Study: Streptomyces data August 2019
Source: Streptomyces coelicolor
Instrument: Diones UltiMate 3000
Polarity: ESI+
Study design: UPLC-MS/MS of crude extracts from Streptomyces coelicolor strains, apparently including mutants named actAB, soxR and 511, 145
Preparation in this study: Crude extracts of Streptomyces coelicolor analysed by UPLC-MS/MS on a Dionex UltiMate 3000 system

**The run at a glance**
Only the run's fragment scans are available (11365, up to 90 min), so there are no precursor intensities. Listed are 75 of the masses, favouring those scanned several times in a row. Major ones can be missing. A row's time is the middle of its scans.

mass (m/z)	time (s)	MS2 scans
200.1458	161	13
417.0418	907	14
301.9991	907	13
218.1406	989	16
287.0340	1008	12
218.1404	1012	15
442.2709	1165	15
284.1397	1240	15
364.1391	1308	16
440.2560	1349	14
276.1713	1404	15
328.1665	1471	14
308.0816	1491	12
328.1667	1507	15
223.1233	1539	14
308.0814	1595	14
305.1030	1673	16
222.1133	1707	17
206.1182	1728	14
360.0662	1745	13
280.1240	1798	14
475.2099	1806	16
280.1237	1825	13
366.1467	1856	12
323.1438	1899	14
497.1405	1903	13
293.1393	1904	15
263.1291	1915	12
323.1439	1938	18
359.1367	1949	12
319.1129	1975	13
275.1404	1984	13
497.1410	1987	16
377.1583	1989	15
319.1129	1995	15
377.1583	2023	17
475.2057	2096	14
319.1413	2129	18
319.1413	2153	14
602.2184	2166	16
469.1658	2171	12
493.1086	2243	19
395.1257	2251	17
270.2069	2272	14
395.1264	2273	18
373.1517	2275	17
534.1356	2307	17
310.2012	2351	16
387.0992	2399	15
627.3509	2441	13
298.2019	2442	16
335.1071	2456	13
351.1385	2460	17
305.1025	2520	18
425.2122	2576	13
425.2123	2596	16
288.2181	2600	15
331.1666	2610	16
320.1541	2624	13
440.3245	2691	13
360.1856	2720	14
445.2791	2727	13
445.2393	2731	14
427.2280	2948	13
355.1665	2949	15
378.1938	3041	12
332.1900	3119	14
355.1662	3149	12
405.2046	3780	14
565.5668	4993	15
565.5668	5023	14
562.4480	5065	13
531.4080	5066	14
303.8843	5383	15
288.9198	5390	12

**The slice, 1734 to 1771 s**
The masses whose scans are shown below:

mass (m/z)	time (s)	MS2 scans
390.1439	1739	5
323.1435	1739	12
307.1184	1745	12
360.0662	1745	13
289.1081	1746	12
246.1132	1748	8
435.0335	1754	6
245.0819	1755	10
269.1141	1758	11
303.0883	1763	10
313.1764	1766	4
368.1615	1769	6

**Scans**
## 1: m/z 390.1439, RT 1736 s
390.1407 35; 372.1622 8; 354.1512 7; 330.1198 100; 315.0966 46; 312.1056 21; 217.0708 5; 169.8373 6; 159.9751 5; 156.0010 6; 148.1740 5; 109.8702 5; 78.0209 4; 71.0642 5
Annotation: Likely formula C20H21N3O4 ([M+Na]+, ion C20H21N3NaO4+). Another ion of the same compound would help confirm this. (p = 0.86).
Peak assignments: 390.1407 C20H21N3NaO4+ precursor; 330.1198 C18H17N3NaO2+ (C2H4O2 lost); 315.0966 C19H16NaO3+ (CH5N3O lost)

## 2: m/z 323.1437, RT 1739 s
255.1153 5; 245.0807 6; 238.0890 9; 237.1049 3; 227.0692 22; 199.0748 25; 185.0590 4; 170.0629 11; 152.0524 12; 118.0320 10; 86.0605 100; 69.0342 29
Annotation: Likely formula C16H22N2O3S ([M+H]+, ion C16H23N2O3S+). (p = 0.87).
Peak assignments: 255.1153 C12H19N2O2S+ (C4H4O lost); 238.0890 C12H16NO2S+ (C4H7NO lost); 199.0748 C13H11O2+; 170.0629 C8H12NOS+ (C8H11NO2 lost); 152.0524 C8H10NS+ (C8H13NO3 lost); 118.0320 C4H8NOS+; 86.0605 C4H8NO+; 69.0342 C4H5O+

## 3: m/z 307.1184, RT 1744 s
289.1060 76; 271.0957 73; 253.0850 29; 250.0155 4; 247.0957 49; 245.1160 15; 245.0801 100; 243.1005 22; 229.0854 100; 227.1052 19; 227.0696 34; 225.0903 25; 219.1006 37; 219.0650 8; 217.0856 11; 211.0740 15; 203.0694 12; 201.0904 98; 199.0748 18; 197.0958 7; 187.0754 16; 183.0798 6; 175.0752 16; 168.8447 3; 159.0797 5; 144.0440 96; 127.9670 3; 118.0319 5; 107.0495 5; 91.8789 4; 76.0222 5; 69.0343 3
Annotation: Likely formula C16H18O6 ([M+H]+, ion C16H19O6+). (p = 0.84).
Peak assignments: 289.1060 C16H17O5+ (H2O lost); 271.0957 C16H15O4+ (2 H2O lost); 253.0850 C16H13O3+ (3 H2O lost); 247.0957 C14H15O4+ (C2H4O2 lost); 245.1160 C15H17O3+ (CH2O3 lost); 245.0801 C14H13O4+ (C2H6O2 lost); 243.1005 C15H15O3+ (CH2O2 + H2O lost); 229.0854 C14H13O3+ (C2H6O3 lost); 227.1052 C15H15O2+ (CH4O4 lost); 227.0696 C14H11O3+; 225.0903 C15H13O2+; 219.1006 C13H15O3+ (C3H4O3 lost); 219.0650 C12H11O4+ (C4H8O2 lost); 217.0856 C13H13O3+ (C3H6O3 lost); 211.0740 C14H11O2+; 203.0694 C12H11O3+ (C4H8O3 lost); 201.0904 C13H13O2+ (C3H6O4 lost); 199.0748 C13H11O2+ (C3H8O4 lost); 197.0958 C14H13O+ (C2H6O5 lost); 187.0754 C12H11O2+ (C4H8O4 lost); 183.0798 C13H11O+ (C3H8O5 lost); 175.0752 C11H11O2+ (C5H8O4 lost); 159.0797 C11H11O+ (C5H8O5 lost); 107.0495 C7H7O+
Candidates for C16H18O6 [M+H]+, with the chance of each: Fogacin, CC1OC(CC(=O)O)Cc2cc3c(c(O)c21)C(=O)CCC3O, p=0.11; not listed, p=0.89

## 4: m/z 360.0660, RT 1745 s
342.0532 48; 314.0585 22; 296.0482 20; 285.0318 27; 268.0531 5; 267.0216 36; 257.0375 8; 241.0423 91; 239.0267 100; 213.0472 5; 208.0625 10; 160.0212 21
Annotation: Likely Indolokine A8, O=C(O)CNC(=O)C1=NC(C(=O)O)=C(c2c[nH]c3ccccc23)SC1 (C16H13N3O5S, [M+H]+). (p = 0.74). Likely class: Carboxylic acids and derivatives.
Peak assignments: 342.0532 C16H12N3O4S+ (H2O lost); 314.0585 C15H12N3O3S+ (CH2O2 lost); 296.0482 C15H10N3O2S+ (CH2O2 + H2O lost); 285.0318 C14H9N2O3S+ (piece *C(=O)C1=NC(C(=O)O)=C(c2c[nH]c3ccccc23)SC1); 268.0531 C14H10N3OS+ (C2H4O4 lost); 257.0375 C13H9N2O2S+ (piece *C1=NC(C(=O)O)=C(c2c[nH]c3ccccc23)SC1); 241.0423 C13H9N2OS+ (C3H5NO4 lost); 239.0267 C13H7N2OS+ (C3H7NO4 lost); 213.0472 C12H9N2S+ (C4H5NO5 lost); 160.0212 C9H6NS+
Candidates for C16H13N3O5S [M+H]+, with the chance of each: Indolokine A8, O=C(O)CNC(=O)C1=NC(C(=O)O)=C(c2c[nH]c3ccccc23)SC1, p=0.74; not listed, p=0.26

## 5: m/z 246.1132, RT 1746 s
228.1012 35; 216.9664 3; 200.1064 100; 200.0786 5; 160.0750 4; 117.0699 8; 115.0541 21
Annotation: Composition C14H16NO3+; not identified further. (p = 1.00).
Peak assignments: 228.1012 C14H14NO2+ (H2O lost); 200.1064 C13H14NO+ (CH2O2 lost); 160.0750 C10H10NO+ (C4H6O2 lost); 117.0699 C9H9+ (C5H7NO3 lost); 115.0541 C9H7+ (C5H9NO3 lost)

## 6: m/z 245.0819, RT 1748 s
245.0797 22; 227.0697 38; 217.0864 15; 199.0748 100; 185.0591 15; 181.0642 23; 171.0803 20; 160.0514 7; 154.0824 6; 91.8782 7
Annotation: Composition C14H13O4+; not identified further. (p = 1.00).
Peak assignments: 245.0797 C14H13O4+ precursor; 227.0697 C14H11O3+ (H2O lost); 217.0864 C13H13O3+ (CO lost); 199.0748 C13H11O2+ (CH2O2 lost); 185.0591 C12H9O2+ (C2H4O2 lost); 181.0642 C13H9O+ (CH2O2 + H2O lost); 171.0803 C12H11O+ (C2H2O3 lost)

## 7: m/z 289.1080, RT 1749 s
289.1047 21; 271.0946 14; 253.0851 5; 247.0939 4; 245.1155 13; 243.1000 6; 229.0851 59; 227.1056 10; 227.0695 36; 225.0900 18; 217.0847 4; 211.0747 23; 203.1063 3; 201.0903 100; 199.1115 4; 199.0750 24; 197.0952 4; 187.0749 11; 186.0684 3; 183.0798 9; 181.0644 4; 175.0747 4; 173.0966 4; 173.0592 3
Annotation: Appears at about the same time as scan 3, and together they fit one molecule, C16H18O6, as [M+H]+ there and [M+H-H2O]+ here. So this ion is probably C16H17O5+.
Peak assignments: 289.1047 C16H17O5+ precursor; 271.0946 C16H15O4+ (H2O lost); 253.0851 C16H13O3+ (2 H2O lost); 245.1155 C15H17O3+ (CO2 lost); 243.1000 C15H15O3+ (CH2O2 lost); 229.0851 C14H13O3+ (C2H4O2 lost); 227.1056 C15H15O2+ (CH2O3 lost); 227.0695 C14H11O3+ (C2H6O2 lost); 225.0900 C15H13O2+ (CH2O2 + H2O lost); 211.0747 C14H11O2+ (C2H6O3 lost); 201.0903 C13H13O2+ (C3H4O3 lost); 199.1115 C14H15O+ (C2H2O4 lost); 199.0750 C13H11O2+ (C3H6O3 lost); 187.0749 C12H11O2+ (C4H6O3 lost); 183.0798 C13H11O+ (C3H6O4 lost)

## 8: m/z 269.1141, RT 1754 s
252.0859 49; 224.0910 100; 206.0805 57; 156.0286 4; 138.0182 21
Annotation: Likely formula C12H16N2O5 ([M+H]+, ion C12H17N2O5+). (p = 0.95).
Peak assignments: 252.0859 C12H14NO5+ (NH3 lost); 224.0910 C11H14NO4+ (CH3NO lost); 206.0805 C11H12NO3+ (CH5NO2 lost); 138.0182 C6H4NO3+ (C6H13NO2 lost)

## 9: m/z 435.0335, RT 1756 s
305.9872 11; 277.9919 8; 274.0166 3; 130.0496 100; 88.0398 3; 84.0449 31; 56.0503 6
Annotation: Mass differences fit C5H7NO3 to 305.9872. Fragments with one fitting formula: 84.0449 C4H6NO+, 56.0503 C3H6N+.

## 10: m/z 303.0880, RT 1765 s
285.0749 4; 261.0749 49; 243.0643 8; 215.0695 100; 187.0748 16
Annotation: Likely formula C16H14O6 ([M+H]+, ion C16H15O6+). (p = 0.97).
Peak assignments: 285.0749 C16H13O5+ (H2O lost); 261.0749 C14H13O5+ (C2H2O lost); 243.0643 C14H11O4+ (C2H4O2 lost); 215.0695 C13H11O3+ (C3H4O3 lost); 187.0748 C12H11O2+ (C4H4O4 lost)

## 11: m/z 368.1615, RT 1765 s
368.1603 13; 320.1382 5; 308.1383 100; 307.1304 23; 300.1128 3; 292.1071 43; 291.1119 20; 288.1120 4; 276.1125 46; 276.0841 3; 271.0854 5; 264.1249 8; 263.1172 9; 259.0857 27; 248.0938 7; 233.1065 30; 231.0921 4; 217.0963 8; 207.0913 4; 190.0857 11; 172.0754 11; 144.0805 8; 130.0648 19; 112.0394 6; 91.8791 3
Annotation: Likely formula C20H21N3O4 ([M+H]+, ion C20H22N3O4+). (p = 0.92).
Peak assignments: 368.1603 C20H22N3O4+ precursor; 320.1382 C19H18N3O2+ (CH4O2 lost); 308.1383 C18H18N3O2+ (C2H4O2 lost); 292.1071 C17H14N3O2+ (C3H8O2 lost); 291.1119 C18H15N2O2+ (C2H7NO2 lost); 276.1125 C17H14N3O+ (C3H8O3 lost); 271.0854 C18H11N2O+; 263.1172 C17H15N2O+ (C3H7NO3 lost); 259.0857 C17H11N2O+; 233.1065 C16H13N2+ (C4H9NO4 lost); 217.0963 C12H13N2O2+ (C8H9NO2 lost); 207.0913 C14H11N2+ (C6H11NO4 lost); 190.0857 C11H12NO2+ (C9H10N2O2 lost); 172.0754 C11H10NO+ (C9H12N2O3 lost); 144.0805 C10H10N+; 130.0648 C9H8N+; 112.0394 C5H6NO2+

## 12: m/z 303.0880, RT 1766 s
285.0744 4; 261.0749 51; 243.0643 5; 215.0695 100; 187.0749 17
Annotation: Likely formula C16H14O6 ([M+H]+, ion C16H15O6+). (p = 0.97).
Peak assignments: 261.0749 C14H13O5+ (C2H2O lost); 243.0643 C14H11O4+ (C2H4O2 lost); 215.0695 C13H11O3+ (C3H4O3 lost); 187.0749 C12H11O2+ (C4H4O4 lost)

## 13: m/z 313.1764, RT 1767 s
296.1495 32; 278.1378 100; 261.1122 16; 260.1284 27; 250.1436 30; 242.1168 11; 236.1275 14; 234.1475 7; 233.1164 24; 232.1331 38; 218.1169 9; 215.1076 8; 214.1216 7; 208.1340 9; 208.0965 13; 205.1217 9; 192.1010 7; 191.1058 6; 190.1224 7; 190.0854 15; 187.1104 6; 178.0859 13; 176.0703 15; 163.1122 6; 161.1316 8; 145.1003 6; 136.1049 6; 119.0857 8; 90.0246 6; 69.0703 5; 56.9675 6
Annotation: Likely formula C15H21NO5 ([M+NH4]+, ion C15H25N2O5+). (p = 0.89).
Peak assignments: 296.1495 C15H22NO5+ (NH3 lost); 278.1378 C15H20NO4+ (H2O + NH3 lost); 260.1284 C15H18NO3+ (2 H2O + NH3 lost); 250.1436 C14H20NO3+ (CH5NO2 lost); 242.1168 C15H16NO2+; 236.1275 C13H18NO3+ (C2H7NO2 lost); 234.1475 C14H20NO2+ (CH5NO3 lost); 233.1164 C14H17O3+; 232.1331 C14H18NO2+; 218.1169 C13H16NO2+; 215.1076 C14H15O2+; 214.1216 C14H16NO+; 208.1340 C12H18NO2+ (C3H7NO3 lost); 208.0965 C11H14NO3+ (C4H11NO2 lost); 205.1217 C13H17O2+ (C2H8N2O3 lost); 192.1010 C11H14NO2+ (C4H11NO3 lost); 191.1058 C12H15O2+ (C3H10N2O3 lost); 190.1224 C12H16NO+ (C3H9NO4 lost); 187.1104 C13H15O+; 178.0859 C10H12NO2+ (C5H13NO3 lost); 163.1122 C11H15O+ (C4H10N2O4 lost); 161.1316 C12H17+ (C3H8N2O5 lost); 145.1003 C11H13+ (C4H12N2O5 lost); 119.0857 C9H11+ (C6H14N2O5 lost); 69.0703 C5H9+

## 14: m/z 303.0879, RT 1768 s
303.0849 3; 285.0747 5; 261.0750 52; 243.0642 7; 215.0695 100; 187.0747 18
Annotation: Likely formula C16H14O6 ([M+H]+, ion C16H15O6+). (p = 0.97).
Peak assignments: 303.0849 C16H15O6+ precursor; 285.0747 C16H13O5+ (H2O lost); 261.0750 C14H13O5+ (C2H2O lost); 243.0642 C14H11O4+ (C2H4O2 lost); 215.0695 C13H11O3+ (C3H4O3 lost); 187.0747 C12H11O2+ (C4H4O4 lost)

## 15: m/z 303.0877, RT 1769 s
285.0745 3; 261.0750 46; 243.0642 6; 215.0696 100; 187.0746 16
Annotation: Likely formula C16H14O6 ([M+H]+, ion C16H15O6+). (p = 0.97).
Peak assignments: 261.0750 C14H13O5+ (C2H2O lost); 243.0642 C14H11O4+ (C2H4O2 lost); 215.0696 C13H11O3+ (C3H4O3 lost); 187.0746 C12H11O2+ (C4H4O4 lost)

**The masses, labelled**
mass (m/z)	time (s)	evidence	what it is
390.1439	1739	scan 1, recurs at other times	probably C20H21N3O4 [M+Na]+ (perhaps background, or a peak's tail)
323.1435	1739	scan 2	probably C16H22N2O3S [M+H]+
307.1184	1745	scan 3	probably C16H18O6 [M+H]+
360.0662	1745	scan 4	likely Indolokine A8, C16H13N3O5S [M+H]+
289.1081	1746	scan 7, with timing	probably [M+H-H2O]+ of the molecule that gives 307.1184 (C16H18O6)
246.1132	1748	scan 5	C14H16NO3+
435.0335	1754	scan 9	unassigned
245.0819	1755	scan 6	C14H13O4+
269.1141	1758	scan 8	probably C12H16N2O5 [M+H]+
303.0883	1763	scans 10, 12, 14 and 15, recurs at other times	probably C16H14O6 [M+H]+ (perhaps background, or a peak's tail)
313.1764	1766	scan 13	probably C15H21NO5 [M+NH4]+
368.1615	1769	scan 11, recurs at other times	probably C20H21N3O4 [M+H]+ (perhaps background, or a peak's tail)

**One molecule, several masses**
- At 1745 s, 2 masses probably come from one molecule, C16H18O6: 307.1184 [M+H]+ and 289.1081 [M+H-H2O]+.